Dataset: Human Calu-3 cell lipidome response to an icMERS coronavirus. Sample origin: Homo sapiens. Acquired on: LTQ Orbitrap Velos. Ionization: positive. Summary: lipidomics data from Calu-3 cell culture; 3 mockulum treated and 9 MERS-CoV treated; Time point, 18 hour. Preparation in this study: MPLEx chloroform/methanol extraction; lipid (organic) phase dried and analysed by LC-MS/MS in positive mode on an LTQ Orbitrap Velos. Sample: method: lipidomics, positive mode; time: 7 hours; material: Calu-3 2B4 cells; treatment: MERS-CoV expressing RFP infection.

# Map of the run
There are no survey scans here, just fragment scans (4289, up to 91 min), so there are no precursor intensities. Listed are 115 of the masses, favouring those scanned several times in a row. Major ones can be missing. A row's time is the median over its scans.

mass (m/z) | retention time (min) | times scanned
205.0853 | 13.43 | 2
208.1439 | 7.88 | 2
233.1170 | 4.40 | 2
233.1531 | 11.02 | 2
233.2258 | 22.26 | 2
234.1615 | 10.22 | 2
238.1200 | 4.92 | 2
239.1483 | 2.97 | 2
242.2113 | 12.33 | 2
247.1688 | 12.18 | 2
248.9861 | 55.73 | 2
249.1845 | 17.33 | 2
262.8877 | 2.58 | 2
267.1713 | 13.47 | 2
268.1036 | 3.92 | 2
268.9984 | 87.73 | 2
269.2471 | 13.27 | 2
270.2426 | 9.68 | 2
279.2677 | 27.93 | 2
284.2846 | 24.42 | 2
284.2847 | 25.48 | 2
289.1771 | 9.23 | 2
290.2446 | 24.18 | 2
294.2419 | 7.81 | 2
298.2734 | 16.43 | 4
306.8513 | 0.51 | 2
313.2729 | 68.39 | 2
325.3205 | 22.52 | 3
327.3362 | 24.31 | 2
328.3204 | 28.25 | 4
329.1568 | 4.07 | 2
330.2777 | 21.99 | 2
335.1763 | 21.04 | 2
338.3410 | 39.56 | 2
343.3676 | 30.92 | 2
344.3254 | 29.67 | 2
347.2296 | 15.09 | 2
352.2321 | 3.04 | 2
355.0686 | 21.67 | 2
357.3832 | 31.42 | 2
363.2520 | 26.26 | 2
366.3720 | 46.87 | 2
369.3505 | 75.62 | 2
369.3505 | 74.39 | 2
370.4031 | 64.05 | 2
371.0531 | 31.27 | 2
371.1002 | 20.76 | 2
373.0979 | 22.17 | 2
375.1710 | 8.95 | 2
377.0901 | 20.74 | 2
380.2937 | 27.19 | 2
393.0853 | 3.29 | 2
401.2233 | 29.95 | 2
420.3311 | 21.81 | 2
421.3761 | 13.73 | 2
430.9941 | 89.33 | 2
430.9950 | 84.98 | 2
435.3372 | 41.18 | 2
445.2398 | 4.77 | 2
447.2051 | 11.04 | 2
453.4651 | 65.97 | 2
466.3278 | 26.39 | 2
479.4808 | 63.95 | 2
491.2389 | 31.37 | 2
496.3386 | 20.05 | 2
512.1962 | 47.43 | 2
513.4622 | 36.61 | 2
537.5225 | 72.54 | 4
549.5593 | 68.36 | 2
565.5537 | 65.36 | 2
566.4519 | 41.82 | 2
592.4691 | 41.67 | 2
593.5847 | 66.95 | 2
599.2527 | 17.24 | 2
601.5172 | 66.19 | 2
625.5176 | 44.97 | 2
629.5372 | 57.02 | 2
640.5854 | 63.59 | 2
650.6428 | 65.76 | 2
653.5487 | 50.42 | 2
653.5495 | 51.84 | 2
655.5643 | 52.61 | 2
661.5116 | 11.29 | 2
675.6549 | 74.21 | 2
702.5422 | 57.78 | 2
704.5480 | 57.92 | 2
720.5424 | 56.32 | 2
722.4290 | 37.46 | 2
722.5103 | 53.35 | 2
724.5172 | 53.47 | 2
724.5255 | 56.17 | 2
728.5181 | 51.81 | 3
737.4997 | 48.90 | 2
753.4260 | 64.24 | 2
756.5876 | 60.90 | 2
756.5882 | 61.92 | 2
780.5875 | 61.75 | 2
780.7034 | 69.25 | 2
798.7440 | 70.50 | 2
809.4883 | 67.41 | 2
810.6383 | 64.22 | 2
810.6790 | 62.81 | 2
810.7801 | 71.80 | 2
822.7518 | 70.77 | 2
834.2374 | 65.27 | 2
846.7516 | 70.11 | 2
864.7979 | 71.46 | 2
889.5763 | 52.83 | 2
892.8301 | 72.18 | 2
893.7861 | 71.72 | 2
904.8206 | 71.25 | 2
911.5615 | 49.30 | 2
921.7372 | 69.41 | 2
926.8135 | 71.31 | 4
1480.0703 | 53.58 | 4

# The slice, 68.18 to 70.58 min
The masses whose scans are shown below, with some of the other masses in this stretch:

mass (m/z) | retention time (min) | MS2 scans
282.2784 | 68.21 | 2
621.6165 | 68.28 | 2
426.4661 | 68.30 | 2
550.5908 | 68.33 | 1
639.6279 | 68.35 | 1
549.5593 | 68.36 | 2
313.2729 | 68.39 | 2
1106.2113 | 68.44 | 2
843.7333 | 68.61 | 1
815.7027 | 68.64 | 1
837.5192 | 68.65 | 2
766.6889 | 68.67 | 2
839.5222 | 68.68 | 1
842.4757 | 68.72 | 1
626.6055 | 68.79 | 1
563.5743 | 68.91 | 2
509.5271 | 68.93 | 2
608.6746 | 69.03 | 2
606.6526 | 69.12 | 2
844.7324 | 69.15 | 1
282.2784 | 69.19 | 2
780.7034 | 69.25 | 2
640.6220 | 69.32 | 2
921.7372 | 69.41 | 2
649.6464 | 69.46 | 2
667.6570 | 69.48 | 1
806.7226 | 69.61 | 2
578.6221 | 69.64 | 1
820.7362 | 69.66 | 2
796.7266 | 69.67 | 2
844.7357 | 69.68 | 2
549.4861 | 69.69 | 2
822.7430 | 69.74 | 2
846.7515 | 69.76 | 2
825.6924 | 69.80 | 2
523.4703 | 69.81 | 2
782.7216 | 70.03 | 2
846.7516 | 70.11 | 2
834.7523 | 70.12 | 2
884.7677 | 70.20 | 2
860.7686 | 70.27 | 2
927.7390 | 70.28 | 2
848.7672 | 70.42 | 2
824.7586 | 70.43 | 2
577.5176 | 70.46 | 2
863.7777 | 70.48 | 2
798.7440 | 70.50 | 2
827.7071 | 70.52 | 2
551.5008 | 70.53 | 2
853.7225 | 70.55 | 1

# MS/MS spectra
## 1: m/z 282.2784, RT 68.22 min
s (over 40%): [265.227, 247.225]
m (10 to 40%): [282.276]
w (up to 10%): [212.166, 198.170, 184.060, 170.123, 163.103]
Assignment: Composition C18H36NO+; not identified further. A better scan would help confirm this. Much of the strong signal is not assigned to this ion.

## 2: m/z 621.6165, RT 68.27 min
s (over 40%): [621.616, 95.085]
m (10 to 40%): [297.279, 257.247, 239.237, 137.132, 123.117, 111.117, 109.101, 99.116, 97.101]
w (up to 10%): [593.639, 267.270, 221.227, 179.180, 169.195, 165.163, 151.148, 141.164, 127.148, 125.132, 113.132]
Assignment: Formula candidates: C41H81O3+ 0.82. The first would be C41H80O3 as [M+H]+. Assuming C41H81O3+: assigned product ions: 297.279 C19H37O2+, 257.247 C16H33O2+, 239.237 C16H31O+, 221.227 C16H29+, 179.180 C13H23+, 169.195 C12H25+, 165.163 C12H21+, 151.148 C11H19+, 141.164 C10H21+, 137.132 C10H17+, 127.148 C9H19+, 125.132 C9H17+, 123.117 C9H15+, 113.132 C8H17+, 111.117 C8H15+, 109.101 C8H13+, 99.116 C7H15+, 97.101 C7H13+, 95.085 C7H11+.

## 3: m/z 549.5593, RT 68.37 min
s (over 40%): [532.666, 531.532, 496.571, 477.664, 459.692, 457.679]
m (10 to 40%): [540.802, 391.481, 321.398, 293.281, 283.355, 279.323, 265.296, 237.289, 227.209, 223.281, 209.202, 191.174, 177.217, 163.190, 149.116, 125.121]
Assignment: Best ion formula, uncertain: C37H73O2+. A better scan would help confirm this.

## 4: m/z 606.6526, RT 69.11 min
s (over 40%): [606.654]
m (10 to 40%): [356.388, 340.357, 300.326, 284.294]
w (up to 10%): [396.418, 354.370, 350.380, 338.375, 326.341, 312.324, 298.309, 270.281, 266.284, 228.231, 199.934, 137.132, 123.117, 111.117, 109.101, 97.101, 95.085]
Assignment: Formula candidates: C41H84NO+ 0.69. Assuming C41H84NO+: fragment formulas: 396.418 C26H54NO+, 356.388 C23H50NO+, 340.357 C22H46NO+, 326.341 C21H44NO+, 312.324 C20H42NO+, 300.326 C19H42NO+, 298.309 C19H40NO+, 284.294 C18H38NO+, 266.284 C18H36N+, 228.231 C14H30NO+, 137.132 C10H17+, 123.117 C9H15+, 109.101 C8H13+, 97.101 C7H13+, 95.085 C7H11+.

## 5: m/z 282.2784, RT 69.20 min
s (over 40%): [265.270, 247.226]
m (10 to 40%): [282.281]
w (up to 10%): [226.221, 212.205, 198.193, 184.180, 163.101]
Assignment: Best ion formula, uncertain: C18H36NO+. Much of the strong signal is not assigned to this ion.

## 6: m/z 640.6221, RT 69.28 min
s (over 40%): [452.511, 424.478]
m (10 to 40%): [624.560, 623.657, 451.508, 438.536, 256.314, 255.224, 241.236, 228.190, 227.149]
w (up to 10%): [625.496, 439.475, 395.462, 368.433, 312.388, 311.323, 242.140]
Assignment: Best ion formula, uncertain: C40H82NO4+. Much of the strong signal is not assigned to this ion.

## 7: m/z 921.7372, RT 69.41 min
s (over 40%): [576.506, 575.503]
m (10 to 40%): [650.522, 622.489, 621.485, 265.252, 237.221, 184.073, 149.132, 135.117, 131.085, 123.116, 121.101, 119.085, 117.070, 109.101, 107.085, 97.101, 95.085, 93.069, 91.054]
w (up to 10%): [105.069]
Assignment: Low-mass fragments fit 149.132 C11H17+, 135.117 C10H15+, 131.085 C10H11+, 123.116 C9H15+, 121.101 C9H13+, 119.085 C9H11+, 117.070 C9H9+, 109.101 C8H13+, 107.085 C8H11+, 105.069 C8H9+, 97.101 C7H13+, 95.085 C7H11+, 93.069 C7H9+, 91.054 C7H7+.

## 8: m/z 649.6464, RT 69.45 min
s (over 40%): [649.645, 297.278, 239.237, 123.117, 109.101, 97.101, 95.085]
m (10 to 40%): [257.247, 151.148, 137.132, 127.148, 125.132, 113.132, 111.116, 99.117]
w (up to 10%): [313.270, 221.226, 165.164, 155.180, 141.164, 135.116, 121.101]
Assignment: Formula candidates: C43H85O3+ 0.83. The first would be C43H84O3 as [M+H]+. Assuming C43H85O3+: assigned product ions: 297.278 C19H37O2+, 257.247 C16H33O2+, 239.237 C16H31O+, 221.226 C16H29+, 165.164 C12H21+, 155.180 C11H23+, 151.148 C11H19+, 141.164 C10H21+, 137.132 C10H17+, 135.116 C10H15+, 127.148 C9H19+, 125.132 C9H17+, 123.117 C9H15+, 121.101 C9H13+, 113.132 C8H17+, 111.116 C8H15+, 109.101 C8H13+, 99.117 C7H15+, 97.101 C7H13+, 95.085 C7H11+.

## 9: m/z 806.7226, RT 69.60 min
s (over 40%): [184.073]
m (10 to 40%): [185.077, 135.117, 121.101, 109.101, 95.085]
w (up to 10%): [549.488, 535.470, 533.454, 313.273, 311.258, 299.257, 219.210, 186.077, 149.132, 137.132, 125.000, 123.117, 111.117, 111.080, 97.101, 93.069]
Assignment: Low-mass fragments fit 149.132 C11H17+, 135.117 C10H15+, 123.117 C9H15+, 121.101 C9H13+, 111.080 C7H11O+, 109.101 C8H13+, 97.101 C7H13+, 95.085 C7H11+.

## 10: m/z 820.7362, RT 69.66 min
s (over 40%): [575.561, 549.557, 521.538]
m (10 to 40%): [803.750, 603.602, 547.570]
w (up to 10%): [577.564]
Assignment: Composition C51H98NO6+; not identified further. A better scan would help confirm this.

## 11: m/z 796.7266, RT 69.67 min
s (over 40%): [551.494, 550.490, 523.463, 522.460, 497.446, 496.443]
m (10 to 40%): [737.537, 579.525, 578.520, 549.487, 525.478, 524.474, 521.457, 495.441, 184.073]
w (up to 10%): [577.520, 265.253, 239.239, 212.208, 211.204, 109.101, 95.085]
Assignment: Low-mass fragments fit 109.101 C8H13+, 95.085 C7H11+.

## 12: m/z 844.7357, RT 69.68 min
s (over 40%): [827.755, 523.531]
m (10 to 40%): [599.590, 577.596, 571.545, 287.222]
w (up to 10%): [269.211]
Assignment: Best ion formula, uncertain: C53H98NO6+. Confidence 0.70.
Peaks:
- 269.211: C16H29O3+
- 287.222: C16H31O4+
- 571.545: C39H71O2+

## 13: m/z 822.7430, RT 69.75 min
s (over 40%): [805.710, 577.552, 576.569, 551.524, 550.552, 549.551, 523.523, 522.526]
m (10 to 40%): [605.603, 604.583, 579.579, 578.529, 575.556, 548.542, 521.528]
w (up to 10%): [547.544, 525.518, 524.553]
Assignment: Best ion formula, uncertain: C51H98NO6+. The selected precursor is its M+2 isotope peak.

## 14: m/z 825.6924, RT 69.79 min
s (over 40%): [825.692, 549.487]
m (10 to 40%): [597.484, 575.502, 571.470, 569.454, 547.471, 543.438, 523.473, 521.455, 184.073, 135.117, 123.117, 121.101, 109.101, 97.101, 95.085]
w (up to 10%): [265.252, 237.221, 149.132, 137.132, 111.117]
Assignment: Likely formula C51H94O6 ([M+Na]+, ion C51H94NaO6+). Confidence 0.89. Likely class: Glycerolipids.
Peaks:
- 95.085: C7H11+
- 97.101: C7H13+
- 109.101: C8H13+
- 111.117: C8H15+
- 121.101: C9H13+
- 123.117: C9H15+
- 135.117: C10H15+
- 137.132: C10H17+
- 149.132: C11H17+
- 237.221: C16H29O+
- 265.252: C18H33O+
- 523.473: C33H63O4+
- 569.454: C35H62NaO4+
- 597.484: C37H66NaO4+
- 825.692: C51H94NaO6+ (precursor)

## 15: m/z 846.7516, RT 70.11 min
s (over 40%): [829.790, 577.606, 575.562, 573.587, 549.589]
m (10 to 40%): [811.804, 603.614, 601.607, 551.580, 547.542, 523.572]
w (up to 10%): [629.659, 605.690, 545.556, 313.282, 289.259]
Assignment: Best ion formula, uncertain: C53H100NO6+.

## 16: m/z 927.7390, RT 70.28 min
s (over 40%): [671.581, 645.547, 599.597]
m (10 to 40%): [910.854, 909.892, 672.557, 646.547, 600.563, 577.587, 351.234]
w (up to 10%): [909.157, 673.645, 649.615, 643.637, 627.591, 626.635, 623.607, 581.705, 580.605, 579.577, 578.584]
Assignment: Best ion formula, uncertain: C59H100NaO6+.
Peaks:
- 599.597: C38H79O4+
- 600.563: C44H72+•
- 623.607: C42H80NaO+
- 627.591: C39H79O5+
- 645.547: C41H73O5+
- 649.615: C42H81O4+

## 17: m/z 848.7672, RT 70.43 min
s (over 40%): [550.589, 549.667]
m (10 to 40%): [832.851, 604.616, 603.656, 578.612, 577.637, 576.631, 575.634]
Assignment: Best ion formula, uncertain: C53H102NO6+.

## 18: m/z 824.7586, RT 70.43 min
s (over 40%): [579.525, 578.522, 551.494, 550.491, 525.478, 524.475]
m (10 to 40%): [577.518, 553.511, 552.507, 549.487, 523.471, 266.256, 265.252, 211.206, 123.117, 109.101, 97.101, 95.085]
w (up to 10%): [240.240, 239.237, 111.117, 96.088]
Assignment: Best ion formula, uncertain: C51H100NO6+. The selected precursor is its M+2 isotope peak.

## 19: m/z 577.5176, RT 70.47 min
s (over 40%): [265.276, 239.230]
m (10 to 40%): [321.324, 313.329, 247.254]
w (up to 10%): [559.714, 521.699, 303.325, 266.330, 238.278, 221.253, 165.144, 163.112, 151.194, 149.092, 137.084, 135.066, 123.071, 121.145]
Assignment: Composition C37H69O4+; not identified further. A better scan would help confirm this.

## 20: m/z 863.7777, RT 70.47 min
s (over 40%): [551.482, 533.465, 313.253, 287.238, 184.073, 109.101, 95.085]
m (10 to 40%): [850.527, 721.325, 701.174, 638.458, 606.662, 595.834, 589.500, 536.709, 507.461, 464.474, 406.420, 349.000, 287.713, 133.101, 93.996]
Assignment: Low-mass fragments fit 133.101 C10H13+, 109.101 C8H13+, 95.085 C7H11+.

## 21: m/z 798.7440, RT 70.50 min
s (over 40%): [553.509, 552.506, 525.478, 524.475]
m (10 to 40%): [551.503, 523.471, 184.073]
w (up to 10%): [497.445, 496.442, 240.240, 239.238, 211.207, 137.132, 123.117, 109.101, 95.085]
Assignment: Best ion formula, uncertain: C49H98NO6+. The selected precursor is its M+2 isotope peak.

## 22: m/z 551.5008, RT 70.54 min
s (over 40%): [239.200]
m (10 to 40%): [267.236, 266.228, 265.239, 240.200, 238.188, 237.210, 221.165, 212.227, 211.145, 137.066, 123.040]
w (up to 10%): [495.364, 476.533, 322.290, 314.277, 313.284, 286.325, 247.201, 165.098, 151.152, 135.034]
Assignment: Composition C35H67O4+; not identified further. A better scan would help confirm this.

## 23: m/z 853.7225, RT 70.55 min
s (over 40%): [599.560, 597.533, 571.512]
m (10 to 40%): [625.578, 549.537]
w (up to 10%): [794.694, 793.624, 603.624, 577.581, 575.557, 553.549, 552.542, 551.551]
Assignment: Composition C53H98NaO6+; not identified further. A better scan would help confirm this.

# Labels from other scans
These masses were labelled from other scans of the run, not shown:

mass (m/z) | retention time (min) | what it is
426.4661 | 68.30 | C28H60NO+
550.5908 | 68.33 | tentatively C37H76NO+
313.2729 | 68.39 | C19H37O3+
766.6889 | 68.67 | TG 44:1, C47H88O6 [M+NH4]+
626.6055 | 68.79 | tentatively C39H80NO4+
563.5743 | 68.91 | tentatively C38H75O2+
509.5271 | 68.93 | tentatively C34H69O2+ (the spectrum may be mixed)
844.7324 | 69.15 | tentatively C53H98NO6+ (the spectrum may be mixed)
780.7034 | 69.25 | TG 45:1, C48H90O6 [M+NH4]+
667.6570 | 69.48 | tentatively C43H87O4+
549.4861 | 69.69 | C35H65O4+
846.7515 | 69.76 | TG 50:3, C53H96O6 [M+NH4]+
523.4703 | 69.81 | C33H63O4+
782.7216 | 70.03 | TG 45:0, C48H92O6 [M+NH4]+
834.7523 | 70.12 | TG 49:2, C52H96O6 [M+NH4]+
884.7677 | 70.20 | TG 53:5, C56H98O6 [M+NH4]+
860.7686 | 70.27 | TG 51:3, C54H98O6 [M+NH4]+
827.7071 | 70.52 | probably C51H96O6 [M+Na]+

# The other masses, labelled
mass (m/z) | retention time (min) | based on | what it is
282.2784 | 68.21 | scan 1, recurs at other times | probably C18H36NO+ (the spectrum may be mixed) (perhaps background, or a peak's tail)
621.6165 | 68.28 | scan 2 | unlabelled
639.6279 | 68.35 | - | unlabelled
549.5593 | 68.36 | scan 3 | tentatively C37H73O2+
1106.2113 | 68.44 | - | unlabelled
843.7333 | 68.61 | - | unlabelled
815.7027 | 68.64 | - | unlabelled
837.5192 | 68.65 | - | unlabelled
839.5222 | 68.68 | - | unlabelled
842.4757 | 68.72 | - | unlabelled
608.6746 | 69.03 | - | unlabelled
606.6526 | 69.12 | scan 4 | unlabelled
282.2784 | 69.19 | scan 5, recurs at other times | tentatively C18H36NO+ (the spectrum may be mixed) (perhaps background, or a peak's tail)
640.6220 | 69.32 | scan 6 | tentatively C40H82NO4+ (the spectrum may be mixed)
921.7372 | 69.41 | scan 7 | unlabelled
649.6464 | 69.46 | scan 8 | unlabelled
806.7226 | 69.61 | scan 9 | unlabelled
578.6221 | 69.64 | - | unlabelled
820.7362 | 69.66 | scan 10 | probably C51H98NO6+
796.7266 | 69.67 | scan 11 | unlabelled
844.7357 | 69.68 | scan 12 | tentatively C53H98NO6+
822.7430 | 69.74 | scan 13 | perhaps an isotope peak of C51H98NO6+
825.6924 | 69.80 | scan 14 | probably C51H94O6 [M+Na]+
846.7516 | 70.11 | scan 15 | tentatively C53H100NO6+
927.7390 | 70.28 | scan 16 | tentatively C59H100NaO6+
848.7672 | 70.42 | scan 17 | tentatively C53H102NO6+
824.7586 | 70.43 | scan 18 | perhaps an isotope peak of C51H100NO6+
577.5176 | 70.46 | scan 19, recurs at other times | probably C37H69O4+ (perhaps background, or a peak's tail)
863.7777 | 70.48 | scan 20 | unlabelled
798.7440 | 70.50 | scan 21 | perhaps an isotope peak of C49H98NO6+
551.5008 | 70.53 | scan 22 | probably C35H67O4+
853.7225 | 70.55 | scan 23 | probably C53H98NaO6+